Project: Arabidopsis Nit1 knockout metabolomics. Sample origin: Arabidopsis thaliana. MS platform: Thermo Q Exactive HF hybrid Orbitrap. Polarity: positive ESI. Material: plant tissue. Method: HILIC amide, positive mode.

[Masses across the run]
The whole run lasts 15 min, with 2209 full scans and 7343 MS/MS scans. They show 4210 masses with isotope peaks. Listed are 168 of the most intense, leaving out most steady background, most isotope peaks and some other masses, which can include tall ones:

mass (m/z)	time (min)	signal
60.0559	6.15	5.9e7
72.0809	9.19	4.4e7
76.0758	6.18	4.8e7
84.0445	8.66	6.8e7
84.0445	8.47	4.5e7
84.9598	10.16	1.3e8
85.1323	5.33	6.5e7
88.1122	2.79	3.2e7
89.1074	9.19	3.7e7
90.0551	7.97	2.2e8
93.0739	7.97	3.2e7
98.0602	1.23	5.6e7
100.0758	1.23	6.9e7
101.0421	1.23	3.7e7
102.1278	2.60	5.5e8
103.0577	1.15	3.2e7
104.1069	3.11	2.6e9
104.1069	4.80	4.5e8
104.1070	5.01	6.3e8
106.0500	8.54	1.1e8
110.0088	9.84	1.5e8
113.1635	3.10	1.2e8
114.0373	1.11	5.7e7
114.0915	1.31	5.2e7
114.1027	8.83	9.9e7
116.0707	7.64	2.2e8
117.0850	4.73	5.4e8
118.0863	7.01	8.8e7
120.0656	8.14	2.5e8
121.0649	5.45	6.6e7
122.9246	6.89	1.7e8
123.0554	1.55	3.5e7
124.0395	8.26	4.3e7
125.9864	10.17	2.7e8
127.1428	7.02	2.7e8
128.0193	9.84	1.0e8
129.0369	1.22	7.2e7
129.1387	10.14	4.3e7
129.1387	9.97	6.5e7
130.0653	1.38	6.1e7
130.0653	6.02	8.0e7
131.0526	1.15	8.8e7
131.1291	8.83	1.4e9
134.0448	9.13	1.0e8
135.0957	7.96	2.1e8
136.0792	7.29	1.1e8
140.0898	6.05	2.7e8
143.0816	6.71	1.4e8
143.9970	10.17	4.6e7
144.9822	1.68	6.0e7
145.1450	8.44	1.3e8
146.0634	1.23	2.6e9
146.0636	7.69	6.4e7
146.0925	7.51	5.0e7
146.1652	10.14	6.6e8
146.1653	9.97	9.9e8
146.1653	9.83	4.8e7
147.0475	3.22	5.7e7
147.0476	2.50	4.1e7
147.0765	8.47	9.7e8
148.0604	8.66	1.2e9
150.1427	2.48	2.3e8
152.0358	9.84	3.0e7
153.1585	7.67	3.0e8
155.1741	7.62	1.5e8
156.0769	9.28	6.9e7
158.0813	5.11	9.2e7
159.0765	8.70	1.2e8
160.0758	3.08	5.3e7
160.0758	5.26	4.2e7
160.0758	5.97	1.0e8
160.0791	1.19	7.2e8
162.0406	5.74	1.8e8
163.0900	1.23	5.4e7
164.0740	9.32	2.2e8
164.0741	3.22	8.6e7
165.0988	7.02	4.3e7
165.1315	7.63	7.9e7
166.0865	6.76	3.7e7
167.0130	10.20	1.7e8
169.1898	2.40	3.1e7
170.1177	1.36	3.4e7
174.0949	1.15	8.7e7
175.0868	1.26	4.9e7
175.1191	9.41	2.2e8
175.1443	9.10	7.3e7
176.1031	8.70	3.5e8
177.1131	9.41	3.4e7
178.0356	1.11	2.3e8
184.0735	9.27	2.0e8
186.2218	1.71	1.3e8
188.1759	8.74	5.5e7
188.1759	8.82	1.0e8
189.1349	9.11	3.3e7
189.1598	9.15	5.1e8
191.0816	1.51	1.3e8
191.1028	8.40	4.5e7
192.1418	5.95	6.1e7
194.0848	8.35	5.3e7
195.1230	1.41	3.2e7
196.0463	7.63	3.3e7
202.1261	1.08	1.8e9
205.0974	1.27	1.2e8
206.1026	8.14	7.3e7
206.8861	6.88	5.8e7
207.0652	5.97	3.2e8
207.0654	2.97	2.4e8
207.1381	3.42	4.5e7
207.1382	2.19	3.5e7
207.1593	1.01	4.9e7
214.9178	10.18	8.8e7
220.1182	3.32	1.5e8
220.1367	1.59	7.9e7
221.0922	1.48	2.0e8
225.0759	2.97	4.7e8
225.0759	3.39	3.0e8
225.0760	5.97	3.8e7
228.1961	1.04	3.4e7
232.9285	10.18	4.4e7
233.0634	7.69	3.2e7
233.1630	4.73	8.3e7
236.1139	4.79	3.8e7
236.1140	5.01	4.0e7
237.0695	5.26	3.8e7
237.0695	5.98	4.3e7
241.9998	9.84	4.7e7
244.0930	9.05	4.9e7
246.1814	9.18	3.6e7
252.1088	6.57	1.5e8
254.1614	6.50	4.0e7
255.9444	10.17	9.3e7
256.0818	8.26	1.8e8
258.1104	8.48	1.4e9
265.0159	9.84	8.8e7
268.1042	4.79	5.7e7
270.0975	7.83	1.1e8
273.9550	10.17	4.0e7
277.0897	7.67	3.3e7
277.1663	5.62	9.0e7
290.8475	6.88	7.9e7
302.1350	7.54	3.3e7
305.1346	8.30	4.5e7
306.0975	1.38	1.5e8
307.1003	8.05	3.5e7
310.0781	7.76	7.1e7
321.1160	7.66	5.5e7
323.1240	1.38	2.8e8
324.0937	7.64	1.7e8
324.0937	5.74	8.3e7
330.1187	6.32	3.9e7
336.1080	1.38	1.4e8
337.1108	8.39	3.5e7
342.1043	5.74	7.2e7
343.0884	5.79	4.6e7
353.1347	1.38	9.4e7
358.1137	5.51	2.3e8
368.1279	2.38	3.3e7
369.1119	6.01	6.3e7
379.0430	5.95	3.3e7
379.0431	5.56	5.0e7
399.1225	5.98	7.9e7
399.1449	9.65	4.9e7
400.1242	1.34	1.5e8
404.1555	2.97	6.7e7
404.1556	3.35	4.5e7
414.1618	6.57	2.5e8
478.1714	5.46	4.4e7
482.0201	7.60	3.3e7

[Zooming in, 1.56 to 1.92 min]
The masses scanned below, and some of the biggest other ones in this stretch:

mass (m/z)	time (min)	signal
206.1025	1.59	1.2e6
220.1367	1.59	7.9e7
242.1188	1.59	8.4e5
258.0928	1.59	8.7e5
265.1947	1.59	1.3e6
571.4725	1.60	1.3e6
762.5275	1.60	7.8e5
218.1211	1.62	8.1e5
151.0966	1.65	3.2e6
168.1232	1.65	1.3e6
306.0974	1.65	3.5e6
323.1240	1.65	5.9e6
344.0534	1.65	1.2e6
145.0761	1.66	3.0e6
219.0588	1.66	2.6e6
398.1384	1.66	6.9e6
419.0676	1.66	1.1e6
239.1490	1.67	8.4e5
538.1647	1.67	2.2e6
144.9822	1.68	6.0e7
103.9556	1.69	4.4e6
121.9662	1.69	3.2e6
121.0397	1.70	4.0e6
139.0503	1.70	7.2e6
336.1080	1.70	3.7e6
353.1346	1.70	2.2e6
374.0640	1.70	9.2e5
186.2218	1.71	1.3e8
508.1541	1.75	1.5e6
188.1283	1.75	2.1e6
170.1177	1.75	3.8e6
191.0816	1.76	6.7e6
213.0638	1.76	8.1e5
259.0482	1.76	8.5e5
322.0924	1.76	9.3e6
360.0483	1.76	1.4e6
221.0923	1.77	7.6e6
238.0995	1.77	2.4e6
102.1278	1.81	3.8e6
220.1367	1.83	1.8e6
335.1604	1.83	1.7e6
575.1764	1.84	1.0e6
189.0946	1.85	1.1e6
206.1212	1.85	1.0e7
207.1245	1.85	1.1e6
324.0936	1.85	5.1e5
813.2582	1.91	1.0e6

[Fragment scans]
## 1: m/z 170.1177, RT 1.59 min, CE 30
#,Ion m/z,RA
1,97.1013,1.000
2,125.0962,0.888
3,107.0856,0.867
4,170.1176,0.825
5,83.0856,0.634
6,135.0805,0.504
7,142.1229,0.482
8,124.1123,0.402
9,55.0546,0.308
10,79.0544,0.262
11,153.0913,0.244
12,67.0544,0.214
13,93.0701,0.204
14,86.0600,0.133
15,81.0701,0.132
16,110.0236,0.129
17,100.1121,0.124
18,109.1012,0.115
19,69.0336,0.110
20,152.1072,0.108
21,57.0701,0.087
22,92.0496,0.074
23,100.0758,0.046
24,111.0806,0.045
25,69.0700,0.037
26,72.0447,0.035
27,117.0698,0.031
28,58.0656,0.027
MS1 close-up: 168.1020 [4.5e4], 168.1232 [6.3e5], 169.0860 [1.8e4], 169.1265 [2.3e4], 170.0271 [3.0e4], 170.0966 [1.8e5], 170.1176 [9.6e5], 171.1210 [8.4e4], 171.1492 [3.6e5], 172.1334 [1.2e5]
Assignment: Ion formula C9H16NO2+; adduct and structure open. Estimated probability 1.00.
Assigned peaks:
170.1176 = C9H16NO2+ precursor
153.0913 = C9H13O2+
152.1072 = C9H14NO+
142.1229 = C8H16NO+
135.0805 = C9H11O+
125.0962 = C8H13O+
124.1123 = C8H14N+
111.0806 = C7H11O+
109.1012 = C8H13+
107.0856 = C8H11+
100.1121 = C6H14N+
100.0758 = C5H10NO+
97.1013 = C7H13+
93.0701 = C7H9+
92.0496 = C6H6N+
86.0600 = C4H8NO+
83.0856 = C6H11+
81.0701 = C6H9+
79.0544 = C6H7+
69.0336 = C4H5O+
67.0544 = C5H7+
57.0701 = C4H9+
55.0546 = C4H7+

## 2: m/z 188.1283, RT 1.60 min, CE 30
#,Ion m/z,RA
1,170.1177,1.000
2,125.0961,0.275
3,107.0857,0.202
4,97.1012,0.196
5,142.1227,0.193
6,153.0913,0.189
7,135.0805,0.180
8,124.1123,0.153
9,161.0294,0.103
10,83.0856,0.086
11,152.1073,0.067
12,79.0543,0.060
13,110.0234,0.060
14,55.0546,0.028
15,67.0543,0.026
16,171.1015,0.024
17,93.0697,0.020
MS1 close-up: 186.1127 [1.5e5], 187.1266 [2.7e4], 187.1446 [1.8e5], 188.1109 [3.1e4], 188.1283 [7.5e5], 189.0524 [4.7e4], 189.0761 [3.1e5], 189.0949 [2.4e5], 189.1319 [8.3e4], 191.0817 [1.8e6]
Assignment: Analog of Azelaic acid (O=C(O)CCCCCCCC(=O)O); mass difference -0.9840, +HN -O. Likely C9H17NO3, observed as [M+H]+. The scaffold is a hypothesis.
Assigned peaks:
171.1015 = C9H15O3+
170.1177 = C9H16NO2+
153.0913 = C9H13O2+
152.1073 = C9H14NO+
142.1227 = C8H16NO+
135.0805 = C9H11O+
125.0961 = C8H13O+
124.1123 = C8H14N+
107.0857 = C8H11+
97.1012 = C7H13+
93.0697 = C7H9+
83.0856 = C6H11+
79.0543 = C6H7+
67.0543 = C5H7+
55.0546 = C4H7+

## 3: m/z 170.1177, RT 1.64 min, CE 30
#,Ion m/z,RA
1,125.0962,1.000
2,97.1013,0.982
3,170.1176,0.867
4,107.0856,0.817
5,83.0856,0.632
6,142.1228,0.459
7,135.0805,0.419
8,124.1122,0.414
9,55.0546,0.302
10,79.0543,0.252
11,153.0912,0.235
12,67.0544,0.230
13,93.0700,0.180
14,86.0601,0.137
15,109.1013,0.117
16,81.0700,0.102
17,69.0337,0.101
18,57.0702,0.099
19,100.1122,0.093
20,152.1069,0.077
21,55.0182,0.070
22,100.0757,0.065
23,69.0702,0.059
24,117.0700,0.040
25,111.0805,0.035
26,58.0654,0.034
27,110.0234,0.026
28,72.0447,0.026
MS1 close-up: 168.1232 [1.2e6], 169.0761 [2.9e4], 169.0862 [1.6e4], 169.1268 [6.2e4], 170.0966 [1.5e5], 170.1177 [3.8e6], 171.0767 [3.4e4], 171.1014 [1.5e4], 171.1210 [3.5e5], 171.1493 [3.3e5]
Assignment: Ion formula C9H16NO2+; adduct and structure open. Estimated probability 1.00.
Assigned peaks:
170.1176 = C9H16NO2+ precursor
153.0912 = C9H13O2+
152.1069 = C9H14NO+
142.1228 = C8H16NO+
135.0805 = C9H11O+
125.0962 = C8H13O+
124.1122 = C8H14N+
109.1013 = C8H13+
107.0856 = C8H11+
100.1122 = C6H14N+
100.0757 = C5H10NO+
97.1013 = C7H13+
93.0700 = C7H9+
86.0601 = C4H8NO+
83.0856 = C6H11+
81.0700 = C6H9+
79.0543 = C6H7+
69.0702 = C5H9+
69.0337 = C4H5O+
67.0544 = C5H7+
57.0702 = C4H9+
55.0546 = C4H7+
55.0182 = C3H3O+

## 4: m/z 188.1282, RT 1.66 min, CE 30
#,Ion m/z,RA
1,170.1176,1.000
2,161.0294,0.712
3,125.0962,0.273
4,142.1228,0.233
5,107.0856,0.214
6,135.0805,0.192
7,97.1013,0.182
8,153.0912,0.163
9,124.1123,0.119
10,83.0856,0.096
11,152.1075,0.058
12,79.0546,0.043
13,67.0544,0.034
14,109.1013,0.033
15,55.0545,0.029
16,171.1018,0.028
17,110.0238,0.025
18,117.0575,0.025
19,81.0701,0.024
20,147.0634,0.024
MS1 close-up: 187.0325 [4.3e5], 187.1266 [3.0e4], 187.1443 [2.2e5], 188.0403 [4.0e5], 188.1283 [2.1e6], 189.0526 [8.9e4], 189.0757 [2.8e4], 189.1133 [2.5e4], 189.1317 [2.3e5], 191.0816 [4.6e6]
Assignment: Ion C9H18NO3+, likely [M+H]+ of C9H17NO3; structure open. Estimated probability 0.95. Likely class: Fatty Acyls.
Candidates for C9H17NO3 [M+H]+, with the chance of each:
9-amino-9-oxononanoic acid, NC(=O)CCCCCCCC(=O)O: 0.34
8-amino-7-oxononanoic acid, CC(N)C(=O)CCCCCC(=O)O: 0.07
8-amino-2-methyl-8-oxooctanoic acid, CC(CCCCCC(N)=O)C(=O)O: 0.05
other: 0.54
Assigned peaks:
170.1176 = C9H16NO2+
153.0912 = C9H13O2+
152.1075 = C9H14NO+
142.1228 = C8H16NO+
135.0805 = C9H11O+
125.0962 = C8H13O+
124.1123 = C8H14N+
107.0856 = C8H11+
97.1013 = C7H13+
83.0856 = C6H11+
79.0546 = C6H7+

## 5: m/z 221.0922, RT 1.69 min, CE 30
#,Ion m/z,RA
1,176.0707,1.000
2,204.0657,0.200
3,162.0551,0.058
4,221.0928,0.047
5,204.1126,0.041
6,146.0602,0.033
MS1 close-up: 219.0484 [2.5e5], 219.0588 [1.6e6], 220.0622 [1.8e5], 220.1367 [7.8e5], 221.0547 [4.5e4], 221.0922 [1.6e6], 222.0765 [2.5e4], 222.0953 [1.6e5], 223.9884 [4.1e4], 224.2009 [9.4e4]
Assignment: Ion C11H13N2O3+, likely [M+H]+ of C11H12N2O3; structure open. Estimated probability 0.98.
Candidates for C11H12N2O3 [M+H]+, with the chance of each:
5-hydroxy-l-tryptophan, NC(Cc1c[nH]c2ccc(O)cc12)C(=O)O: 0.24
2-(5-methoxy-2-oxo-1,3-dihydroindol-3-yl)acetamide, COc1ccc2c(c1)C(CC(N)=O)C(=O)N2: 0.05
2-(6-hydroxy-5-methoxy-1H-indol-3-yl)acetamide, COc1cc2c(CC(N)=O)c[nH]c2cc1O: 0.05
other: 0.66
Assigned peaks:
221.0928 = C11H13N2O3+ precursor
204.0657 = C11H10NO3+
176.0707 = C10H10NO2+
162.0551 = C9H8NO2+

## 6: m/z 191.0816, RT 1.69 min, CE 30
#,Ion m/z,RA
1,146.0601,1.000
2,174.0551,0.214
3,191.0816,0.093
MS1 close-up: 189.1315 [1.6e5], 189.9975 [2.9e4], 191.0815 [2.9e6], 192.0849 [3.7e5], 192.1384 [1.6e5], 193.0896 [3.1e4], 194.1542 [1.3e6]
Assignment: Ion formula C10H11N2O2+; adduct and structure open. Estimated probability 1.00. Likely class: Indoles and derivatives.
Assigned peaks:
191.0816 = C10H11N2O2+ precursor
174.0551 = C10H8NO2+
146.0601 = C9H8NO+

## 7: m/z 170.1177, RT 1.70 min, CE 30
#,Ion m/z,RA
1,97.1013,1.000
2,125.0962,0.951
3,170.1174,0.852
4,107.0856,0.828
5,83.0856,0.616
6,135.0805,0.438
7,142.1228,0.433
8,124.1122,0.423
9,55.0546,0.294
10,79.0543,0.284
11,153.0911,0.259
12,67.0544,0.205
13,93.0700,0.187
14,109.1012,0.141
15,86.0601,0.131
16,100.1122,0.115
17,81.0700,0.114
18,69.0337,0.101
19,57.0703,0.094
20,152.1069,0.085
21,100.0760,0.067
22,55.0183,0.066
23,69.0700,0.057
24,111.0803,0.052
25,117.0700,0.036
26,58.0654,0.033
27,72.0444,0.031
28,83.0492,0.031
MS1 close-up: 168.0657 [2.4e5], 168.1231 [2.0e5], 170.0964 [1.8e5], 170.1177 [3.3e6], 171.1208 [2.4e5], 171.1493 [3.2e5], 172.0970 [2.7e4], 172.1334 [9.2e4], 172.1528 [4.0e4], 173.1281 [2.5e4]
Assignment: Ion formula C9H16NO2+; adduct and structure open. Estimated probability 1.00.
Assigned peaks:
170.1174 = C9H16NO2+ precursor
153.0911 = C9H13O2+
152.1069 = C9H14NO+
142.1228 = C8H16NO+
135.0805 = C9H11O+
125.0962 = C8H13O+
124.1122 = C8H14N+
111.0803 = C7H11O+
109.1012 = C8H13+
107.0856 = C8H11+
100.1122 = C6H14N+
100.0760 = C5H10NO+
97.1013 = C7H13+
93.0700 = C7H9+
86.0601 = C4H8NO+
83.0856 = C6H11+
81.0700 = C6H9+
79.0543 = C6H7+
69.0700 = C5H9+
69.0337 = C4H5O+
67.0544 = C5H7+
57.0703 = C4H9+
55.0546 = C4H7+
55.0183 = C3H3O+

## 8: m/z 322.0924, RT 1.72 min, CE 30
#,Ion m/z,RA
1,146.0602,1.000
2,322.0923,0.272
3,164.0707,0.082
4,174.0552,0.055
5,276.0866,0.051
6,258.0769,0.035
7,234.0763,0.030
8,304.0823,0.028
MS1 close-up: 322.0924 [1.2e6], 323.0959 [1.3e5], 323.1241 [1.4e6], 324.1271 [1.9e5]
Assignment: Ion formula C15H16NO7+; adduct and structure open. Estimated probability 1.00.
Candidates, with the chance of each:
O=C1OC2C(O)COC2(O)C1(O)Cc1c[nH]c2cccc(O)c12 as [M+H]+ (in silico): 0.08
O=C(OC1=C(CO)N=C2C=CC=CC21)C1OC(O)(CO)C(O)C1O as [M+H-H2O]+: 0.03
other: 0.89
Assigned peaks:
322.0923 = C15H16NO7+ precursor
276.0866 = C14H14NO5+
174.0552 = C10H8NO2+
164.0707 = C9H10NO2+
146.0602 = C9H8NO+

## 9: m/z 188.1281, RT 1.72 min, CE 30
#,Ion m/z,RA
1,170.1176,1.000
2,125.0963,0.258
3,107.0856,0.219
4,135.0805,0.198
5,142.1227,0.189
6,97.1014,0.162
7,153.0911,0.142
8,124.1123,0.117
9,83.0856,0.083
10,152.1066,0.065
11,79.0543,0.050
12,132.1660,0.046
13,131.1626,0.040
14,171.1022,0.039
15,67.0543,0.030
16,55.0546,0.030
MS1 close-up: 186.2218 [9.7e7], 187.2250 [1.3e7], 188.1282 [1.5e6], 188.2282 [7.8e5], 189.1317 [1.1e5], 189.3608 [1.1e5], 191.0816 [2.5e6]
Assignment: Ion C9H18NO3+, likely [M+H]+ of C9H17NO3; structure open. Estimated probability 0.98. Likely class: Fatty Acyls.
Candidates for C9H17NO3 [M+H]+, with the chance of each:
9-amino-9-oxononanoic acid, NC(=O)CCCCCCCC(=O)O: 0.35
8-amino-7-oxononanoic acid, CC(N)C(=O)CCCCCC(=O)O: 0.07
8-amino-2-methyl-8-oxooctanoic acid, CC(CCCCCC(N)=O)C(=O)O: 0.05
other: 0.53
Assigned peaks:
170.1176 = C9H16NO2+
153.0911 = C9H13O2+
152.1066 = C9H14NO+
142.1227 = C8H16NO+
135.0805 = C9H11O+
125.0963 = C8H13O+
124.1123 = C8H14N+
107.0856 = C8H11+
97.1014 = C7H13+
83.0856 = C6H11+
79.0543 = C6H7+

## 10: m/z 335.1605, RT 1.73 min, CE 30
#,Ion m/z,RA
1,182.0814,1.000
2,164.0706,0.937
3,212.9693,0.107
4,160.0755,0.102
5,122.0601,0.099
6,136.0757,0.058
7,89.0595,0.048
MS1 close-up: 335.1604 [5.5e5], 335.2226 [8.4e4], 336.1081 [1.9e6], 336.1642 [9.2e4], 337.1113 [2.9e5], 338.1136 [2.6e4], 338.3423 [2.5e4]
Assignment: Ion formula C17H23N2O5+; adduct and structure open. Estimated probability 0.97.
Candidates for C17H22N2O5 [M+H]+, with the chance of each:
CC(=O)c1c(C)[nH]c(C(=O)N2CC3COCCC3(C(=O)O)C2)c1C: 0.34
other: 0.66
Assigned peaks:
182.0814 = C9H12NO3+
164.0706 = C9H10NO2+
160.0755 = C10H10NO+
136.0757 = C8H10NO+
122.0601 = C7H8NO+

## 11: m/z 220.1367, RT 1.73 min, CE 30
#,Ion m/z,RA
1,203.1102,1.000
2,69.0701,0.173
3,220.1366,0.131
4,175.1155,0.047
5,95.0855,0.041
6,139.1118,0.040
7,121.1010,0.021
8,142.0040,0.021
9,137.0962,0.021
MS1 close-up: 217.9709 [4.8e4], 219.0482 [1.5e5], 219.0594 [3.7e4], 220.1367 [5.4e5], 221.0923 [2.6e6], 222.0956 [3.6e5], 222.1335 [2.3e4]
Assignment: Ion formula C10H22NO2S+; adduct and structure open. Estimated probability 0.94.
Assigned peaks:
220.1366 = C10H22NO2S+ precursor
203.1102 = C10H19O2S+
175.1155 = C9H19OS+
95.0855 = C7H11+
69.0701 = C5H9+

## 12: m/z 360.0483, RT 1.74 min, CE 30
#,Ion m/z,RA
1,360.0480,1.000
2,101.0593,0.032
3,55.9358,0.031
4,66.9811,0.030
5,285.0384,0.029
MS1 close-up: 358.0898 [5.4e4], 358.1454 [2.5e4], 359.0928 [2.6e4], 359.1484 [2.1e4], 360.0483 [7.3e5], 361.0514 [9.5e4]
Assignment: Ion formula C15H15KNO7+; adduct and structure open. Another ion of the same compound would help confirm this. Estimated probability 0.98.
Assigned peaks:
360.0480 = C15H15KNO7+ precursor
101.0593 = C5H9O2+

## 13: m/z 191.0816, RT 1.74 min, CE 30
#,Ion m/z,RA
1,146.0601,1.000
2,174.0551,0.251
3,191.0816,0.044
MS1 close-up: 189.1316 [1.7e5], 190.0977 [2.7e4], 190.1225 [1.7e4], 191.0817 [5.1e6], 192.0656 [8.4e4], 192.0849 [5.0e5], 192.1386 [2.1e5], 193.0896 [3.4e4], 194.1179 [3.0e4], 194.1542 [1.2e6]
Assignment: Ion formula C10H11N2O2+; adduct and structure open. Estimated probability 1.00. Likely class: Indoles and derivatives.
Assigned peaks:
191.0816 = C10H11N2O2+ precursor
174.0551 = C10H8NO2+
146.0601 = C9H8NO+

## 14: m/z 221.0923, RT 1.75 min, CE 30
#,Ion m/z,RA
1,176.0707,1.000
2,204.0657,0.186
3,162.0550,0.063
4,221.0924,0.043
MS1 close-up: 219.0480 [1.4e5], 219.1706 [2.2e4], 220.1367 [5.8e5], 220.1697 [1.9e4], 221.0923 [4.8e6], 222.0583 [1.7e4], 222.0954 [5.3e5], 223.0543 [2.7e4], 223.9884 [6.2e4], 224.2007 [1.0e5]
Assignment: Ion C11H13N2O3+, likely [M+H]+ of C11H12N2O3; structure open. Estimated probability 0.98.
Candidates for C11H12N2O3 [M+H]+, with the chance of each:
5-hydroxy-l-tryptophan, NC(Cc1c[nH]c2ccc(O)cc12)C(=O)O: 0.24
2-(5-methoxy-2-oxo-1,3-dihydroindol-3-yl)acetamide, COc1ccc2c(c1)C(CC(N)=O)C(=O)N2: 0.05
2-(6-hydroxy-5-methoxy-1H-indol-3-yl)acetamide, COc1cc2c(CC(N)=O)c[nH]c2cc1O: 0.05
other: 0.66
Assigned peaks:
221.0924 = C11H13N2O3+ precursor
204.0657 = C11H10NO3+
176.0707 = C10H10NO2+
162.0550 = C9H8NO2+

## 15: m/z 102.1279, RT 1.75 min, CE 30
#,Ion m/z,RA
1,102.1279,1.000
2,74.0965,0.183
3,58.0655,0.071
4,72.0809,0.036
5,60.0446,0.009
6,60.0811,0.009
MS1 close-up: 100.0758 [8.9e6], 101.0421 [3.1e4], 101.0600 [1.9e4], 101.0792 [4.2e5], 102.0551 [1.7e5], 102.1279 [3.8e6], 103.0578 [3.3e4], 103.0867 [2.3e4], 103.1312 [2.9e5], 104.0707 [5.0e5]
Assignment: Ion C6H16N+, likely [M+H]+ of C6H15N; structure open. Estimated probability 0.92. Likely class: Organonitrogen compounds.
Candidates for C6H15N [M+H]+, with the chance of each:
Triethylamine, CCN(CC)CC: 0.45
other: 0.55
Assigned peaks:
102.1279 = C6H16N+ precursor
74.0965 = C4H12N+
72.0809 = C4H10N+
60.0811 = C3H10N+
58.0655 = C3H8N+

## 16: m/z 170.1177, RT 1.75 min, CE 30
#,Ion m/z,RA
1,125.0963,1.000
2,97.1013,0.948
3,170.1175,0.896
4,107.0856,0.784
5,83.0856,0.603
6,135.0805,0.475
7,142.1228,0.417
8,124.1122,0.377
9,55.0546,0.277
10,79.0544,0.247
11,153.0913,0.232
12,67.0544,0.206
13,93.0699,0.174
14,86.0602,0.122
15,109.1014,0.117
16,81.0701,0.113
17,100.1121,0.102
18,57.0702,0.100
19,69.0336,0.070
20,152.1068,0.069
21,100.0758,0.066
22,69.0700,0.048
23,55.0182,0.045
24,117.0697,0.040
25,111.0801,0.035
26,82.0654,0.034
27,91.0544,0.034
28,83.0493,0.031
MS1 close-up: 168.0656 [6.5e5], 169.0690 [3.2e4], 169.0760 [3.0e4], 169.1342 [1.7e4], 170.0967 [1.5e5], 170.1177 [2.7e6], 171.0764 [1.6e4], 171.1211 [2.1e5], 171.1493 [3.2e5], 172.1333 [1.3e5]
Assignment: Ion formula C9H16NO2+; adduct and structure open. Estimated probability 1.00.
Assigned peaks:
170.1175 = C9H16NO2+ precursor
153.0913 = C9H13O2+
152.1068 = C9H14NO+
142.1228 = C8H16NO+
135.0805 = C9H11O+
125.0963 = C8H13O+
124.1122 = C8H14N+
109.1014 = C8H13+
107.0856 = C8H11+
100.1121 = C6H14N+
100.0758 = C5H10NO+
97.1013 = C7H13+
93.0699 = C7H9+
86.0602 = C4H8NO+
83.0856 = C6H11+
81.0701 = C6H9+
79.0544 = C6H7+
69.0700 = C5H9+
69.0336 = C4H5O+
67.0544 = C5H7+
57.0702 = C4H9+
55.0546 = C4H7+
55.0182 = C3H3O+

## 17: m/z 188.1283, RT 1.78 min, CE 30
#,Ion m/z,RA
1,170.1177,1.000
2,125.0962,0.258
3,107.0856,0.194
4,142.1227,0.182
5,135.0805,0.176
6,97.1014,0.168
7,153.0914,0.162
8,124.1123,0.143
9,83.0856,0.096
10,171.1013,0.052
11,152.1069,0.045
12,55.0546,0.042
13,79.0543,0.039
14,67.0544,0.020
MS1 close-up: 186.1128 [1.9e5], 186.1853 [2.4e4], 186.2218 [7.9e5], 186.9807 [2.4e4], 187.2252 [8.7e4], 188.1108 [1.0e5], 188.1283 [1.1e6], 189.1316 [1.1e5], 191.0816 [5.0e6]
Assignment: Ion C9H18NO3+, likely [M+H]+ of C9H17NO3; structure open. Estimated probability 0.98. Likely class: Fatty Acyls.
Candidates for C9H17NO3 [M+H]+, with the chance of each:
9-amino-9-oxononanoic acid, NC(=O)CCCCCCCC(=O)O: 0.35
8-amino-7-oxononanoic acid, CC(N)C(=O)CCCCCC(=O)O: 0.07
8-amino-2-methyl-8-oxooctanoic acid, CC(CCCCCC(N)=O)C(=O)O: 0.05
other: 0.53
Assigned peaks:
171.1013 = C9H15O3+
170.1177 = C9H16NO2+
153.0914 = C9H13O2+
152.1069 = C9H14NO+
142.1227 = C8H16NO+
135.0805 = C9H11O+
125.0962 = C8H13O+
124.1123 = C8H14N+
107.0856 = C8H11+
97.1014 = C7H13+
83.0856 = C6H11+
55.0546 = C4H7+

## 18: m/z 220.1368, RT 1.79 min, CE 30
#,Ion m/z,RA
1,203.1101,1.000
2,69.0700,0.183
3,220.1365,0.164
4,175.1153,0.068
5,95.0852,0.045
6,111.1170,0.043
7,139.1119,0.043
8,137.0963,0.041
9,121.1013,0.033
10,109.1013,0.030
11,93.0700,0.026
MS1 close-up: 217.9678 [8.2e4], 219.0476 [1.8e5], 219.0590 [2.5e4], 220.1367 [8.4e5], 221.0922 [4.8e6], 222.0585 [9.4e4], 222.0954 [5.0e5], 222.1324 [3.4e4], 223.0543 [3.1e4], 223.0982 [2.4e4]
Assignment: Ion formula C10H22NO2S+; adduct and structure open. Estimated probability 0.94.
Assigned peaks:
220.1365 = C10H22NO2S+ precursor
203.1101 = C10H19O2S+
175.1153 = C9H19OS+
139.1119 = C9H15O+
137.0963 = C9H13O+
111.1170 = C8H15+
95.0852 = C7H11+
69.0700 = C5H9+

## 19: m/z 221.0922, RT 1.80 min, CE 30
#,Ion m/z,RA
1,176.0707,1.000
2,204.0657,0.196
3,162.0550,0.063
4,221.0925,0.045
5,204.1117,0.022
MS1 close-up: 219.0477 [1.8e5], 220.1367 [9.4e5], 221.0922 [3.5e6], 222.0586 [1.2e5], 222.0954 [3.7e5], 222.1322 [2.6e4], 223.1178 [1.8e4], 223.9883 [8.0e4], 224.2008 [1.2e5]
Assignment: Ion C11H13N2O3+, likely [M+H]+ of C11H12N2O3; structure open. Estimated probability 0.98.
Candidates for C11H12N2O3 [M+H]+, with the chance of each:
5-hydroxy-l-tryptophan, NC(Cc1c[nH]c2ccc(O)cc12)C(=O)O: 0.24
2-(5-methoxy-2-oxo-1,3-dihydroindol-3-yl)acetamide, COc1ccc2c(c1)C(CC(N)=O)C(=O)N2: 0.05
2-(6-hydroxy-5-methoxy-1H-indol-3-yl)acetamide, COc1cc2c(CC(N)=O)c[nH]c2cc1O: 0.05
other: 0.66
Assigned peaks:
221.0925 = C11H13N2O3+ precursor
204.0657 = C11H10NO3+
176.0707 = C10H10NO2+
162.0550 = C9H8NO2+

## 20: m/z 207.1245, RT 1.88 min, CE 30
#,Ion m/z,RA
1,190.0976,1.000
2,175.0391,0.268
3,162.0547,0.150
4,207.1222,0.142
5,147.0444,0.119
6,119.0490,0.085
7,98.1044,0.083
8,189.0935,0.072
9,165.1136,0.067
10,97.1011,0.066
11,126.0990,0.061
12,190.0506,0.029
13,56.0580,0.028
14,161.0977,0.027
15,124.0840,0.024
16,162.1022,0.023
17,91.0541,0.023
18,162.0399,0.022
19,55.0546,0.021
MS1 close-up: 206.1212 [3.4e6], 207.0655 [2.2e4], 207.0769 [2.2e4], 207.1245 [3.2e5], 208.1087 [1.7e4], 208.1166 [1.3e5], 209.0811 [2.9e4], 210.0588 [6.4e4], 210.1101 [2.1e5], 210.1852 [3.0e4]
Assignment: Ion formula C9H20NO2S+; adduct and structure open. What was isolated is the M+1 isotope of that ion.

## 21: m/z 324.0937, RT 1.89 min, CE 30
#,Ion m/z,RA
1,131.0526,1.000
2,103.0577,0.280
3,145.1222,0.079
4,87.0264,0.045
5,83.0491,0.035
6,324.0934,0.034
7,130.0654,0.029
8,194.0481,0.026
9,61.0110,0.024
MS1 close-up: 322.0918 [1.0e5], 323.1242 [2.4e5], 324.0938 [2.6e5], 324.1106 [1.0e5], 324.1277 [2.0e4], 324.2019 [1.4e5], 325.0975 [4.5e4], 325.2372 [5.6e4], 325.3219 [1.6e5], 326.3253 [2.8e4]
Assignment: Candidate ion formulas, none certain: C12H22NO5S2+ 0.82; C15H19ClN3OS+ 0.18. The first would be C12H21NO5S2 as [M+H]+. Under C12H22NO5S2+: assigned ions: 145.1222 C8H17O2+, 131.0526 C6H11OS+, 103.0577 C5H11S+, 87.0264 C4H7S+. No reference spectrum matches.

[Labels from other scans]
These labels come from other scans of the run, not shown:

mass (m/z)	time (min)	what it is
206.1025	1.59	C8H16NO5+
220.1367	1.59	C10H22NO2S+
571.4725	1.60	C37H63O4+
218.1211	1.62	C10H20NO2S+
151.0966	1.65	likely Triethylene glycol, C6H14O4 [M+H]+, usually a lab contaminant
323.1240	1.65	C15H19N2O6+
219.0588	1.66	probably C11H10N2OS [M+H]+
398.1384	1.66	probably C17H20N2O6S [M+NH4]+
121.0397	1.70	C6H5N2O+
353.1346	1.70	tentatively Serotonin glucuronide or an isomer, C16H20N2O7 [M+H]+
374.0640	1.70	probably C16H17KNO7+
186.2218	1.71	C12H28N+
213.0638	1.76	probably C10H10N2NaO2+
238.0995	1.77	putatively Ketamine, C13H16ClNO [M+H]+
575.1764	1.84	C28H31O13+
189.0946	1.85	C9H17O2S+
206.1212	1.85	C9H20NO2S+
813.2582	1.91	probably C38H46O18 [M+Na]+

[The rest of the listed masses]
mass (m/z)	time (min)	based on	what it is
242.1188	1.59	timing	probably [M+Na]+ of the molecule that gives 220.1367 (C10H21NO2S)
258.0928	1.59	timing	probably [M+K]+ of the molecule that gives 220.1367 (C10H21NO2S)
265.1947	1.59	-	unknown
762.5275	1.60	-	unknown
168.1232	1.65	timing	probably [M+NH4]+ of the molecule that gives 151.0966 (likely Triethylene glycol), usually a lab contaminant
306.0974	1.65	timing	probably [M+H]+ of the molecule that gives 323.1240 (C15H15NO6)
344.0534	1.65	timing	probably [M+K]+ of the molecule that gives 323.1240 (C15H15NO6)
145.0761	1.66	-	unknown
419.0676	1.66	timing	probably [M+K]+ of the molecule that gives 398.1384 (C17H20N2O6S)
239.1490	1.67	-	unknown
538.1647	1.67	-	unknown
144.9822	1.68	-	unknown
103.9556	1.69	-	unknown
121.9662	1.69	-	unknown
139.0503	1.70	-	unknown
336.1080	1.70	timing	probably [M+H-NH3]+ of the molecule that gives 353.1346 (tentatively Serotonin glucuronide or an isomer)
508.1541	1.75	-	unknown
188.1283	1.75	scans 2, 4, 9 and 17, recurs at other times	probably C9H17NO3 [M+H]+ (perhaps background, or a peak's tail)
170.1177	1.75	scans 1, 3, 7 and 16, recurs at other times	C9H16NO2+ (perhaps background, or a peak's tail)
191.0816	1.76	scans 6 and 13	C10H11N2O2+
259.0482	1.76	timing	probably [M+K]+ of the molecule that gives 221.0923 (C11H12N2O3)
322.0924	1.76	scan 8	C15H16NO7+
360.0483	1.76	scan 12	probably C15H15KNO7+
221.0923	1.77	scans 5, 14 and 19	probably C11H12N2O3 [M+H]+
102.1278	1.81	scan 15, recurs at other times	probably C6H15N [M+H]+ (perhaps background, or a peak's tail)
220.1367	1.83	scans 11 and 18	C10H22NO2S+
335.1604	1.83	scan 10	C17H23N2O5+
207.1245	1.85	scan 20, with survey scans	probably an isotope peak of 206.1212
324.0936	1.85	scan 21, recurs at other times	unknown (perhaps background, or a peak's tail)

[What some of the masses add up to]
- At 1.59 min, 3 masses probably come from one molecule, C10H21NO2S: 220.1367 [M+H]+, 242.1188 [M+Na]+ and 258.0928 [M+K]+.
- At 1.65 min, 2 masses probably come from one molecule, likely Triethylene glycol (C6H14O4), usually a lab contaminant: 151.0966 [M+H]+ and 168.1232 [M+NH4]+.
- At 1.65 min, 3 masses probably come from one molecule, C15H15NO6: 323.1240 [M+NH4]+, 306.0974 [M+H]+ and 344.0534 [M+K]+.
- At 1.66 min, 2 masses probably come from one molecule, C17H20N2O6S: 398.1384 [M+NH4]+ and 419.0676 [M+K]+.
- At 1.70 min, 2 masses probably come from one molecule, tentatively Serotonin glucuronide or an isomer (C16H20N2O7): 353.1346 [M+H]+ and 336.1080 [M+H-NH3]+.
- At 1.77 min, 2 masses probably come from one molecule, C11H12N2O3: 221.0923 [M+H]+ and 259.0482 [M+K]+.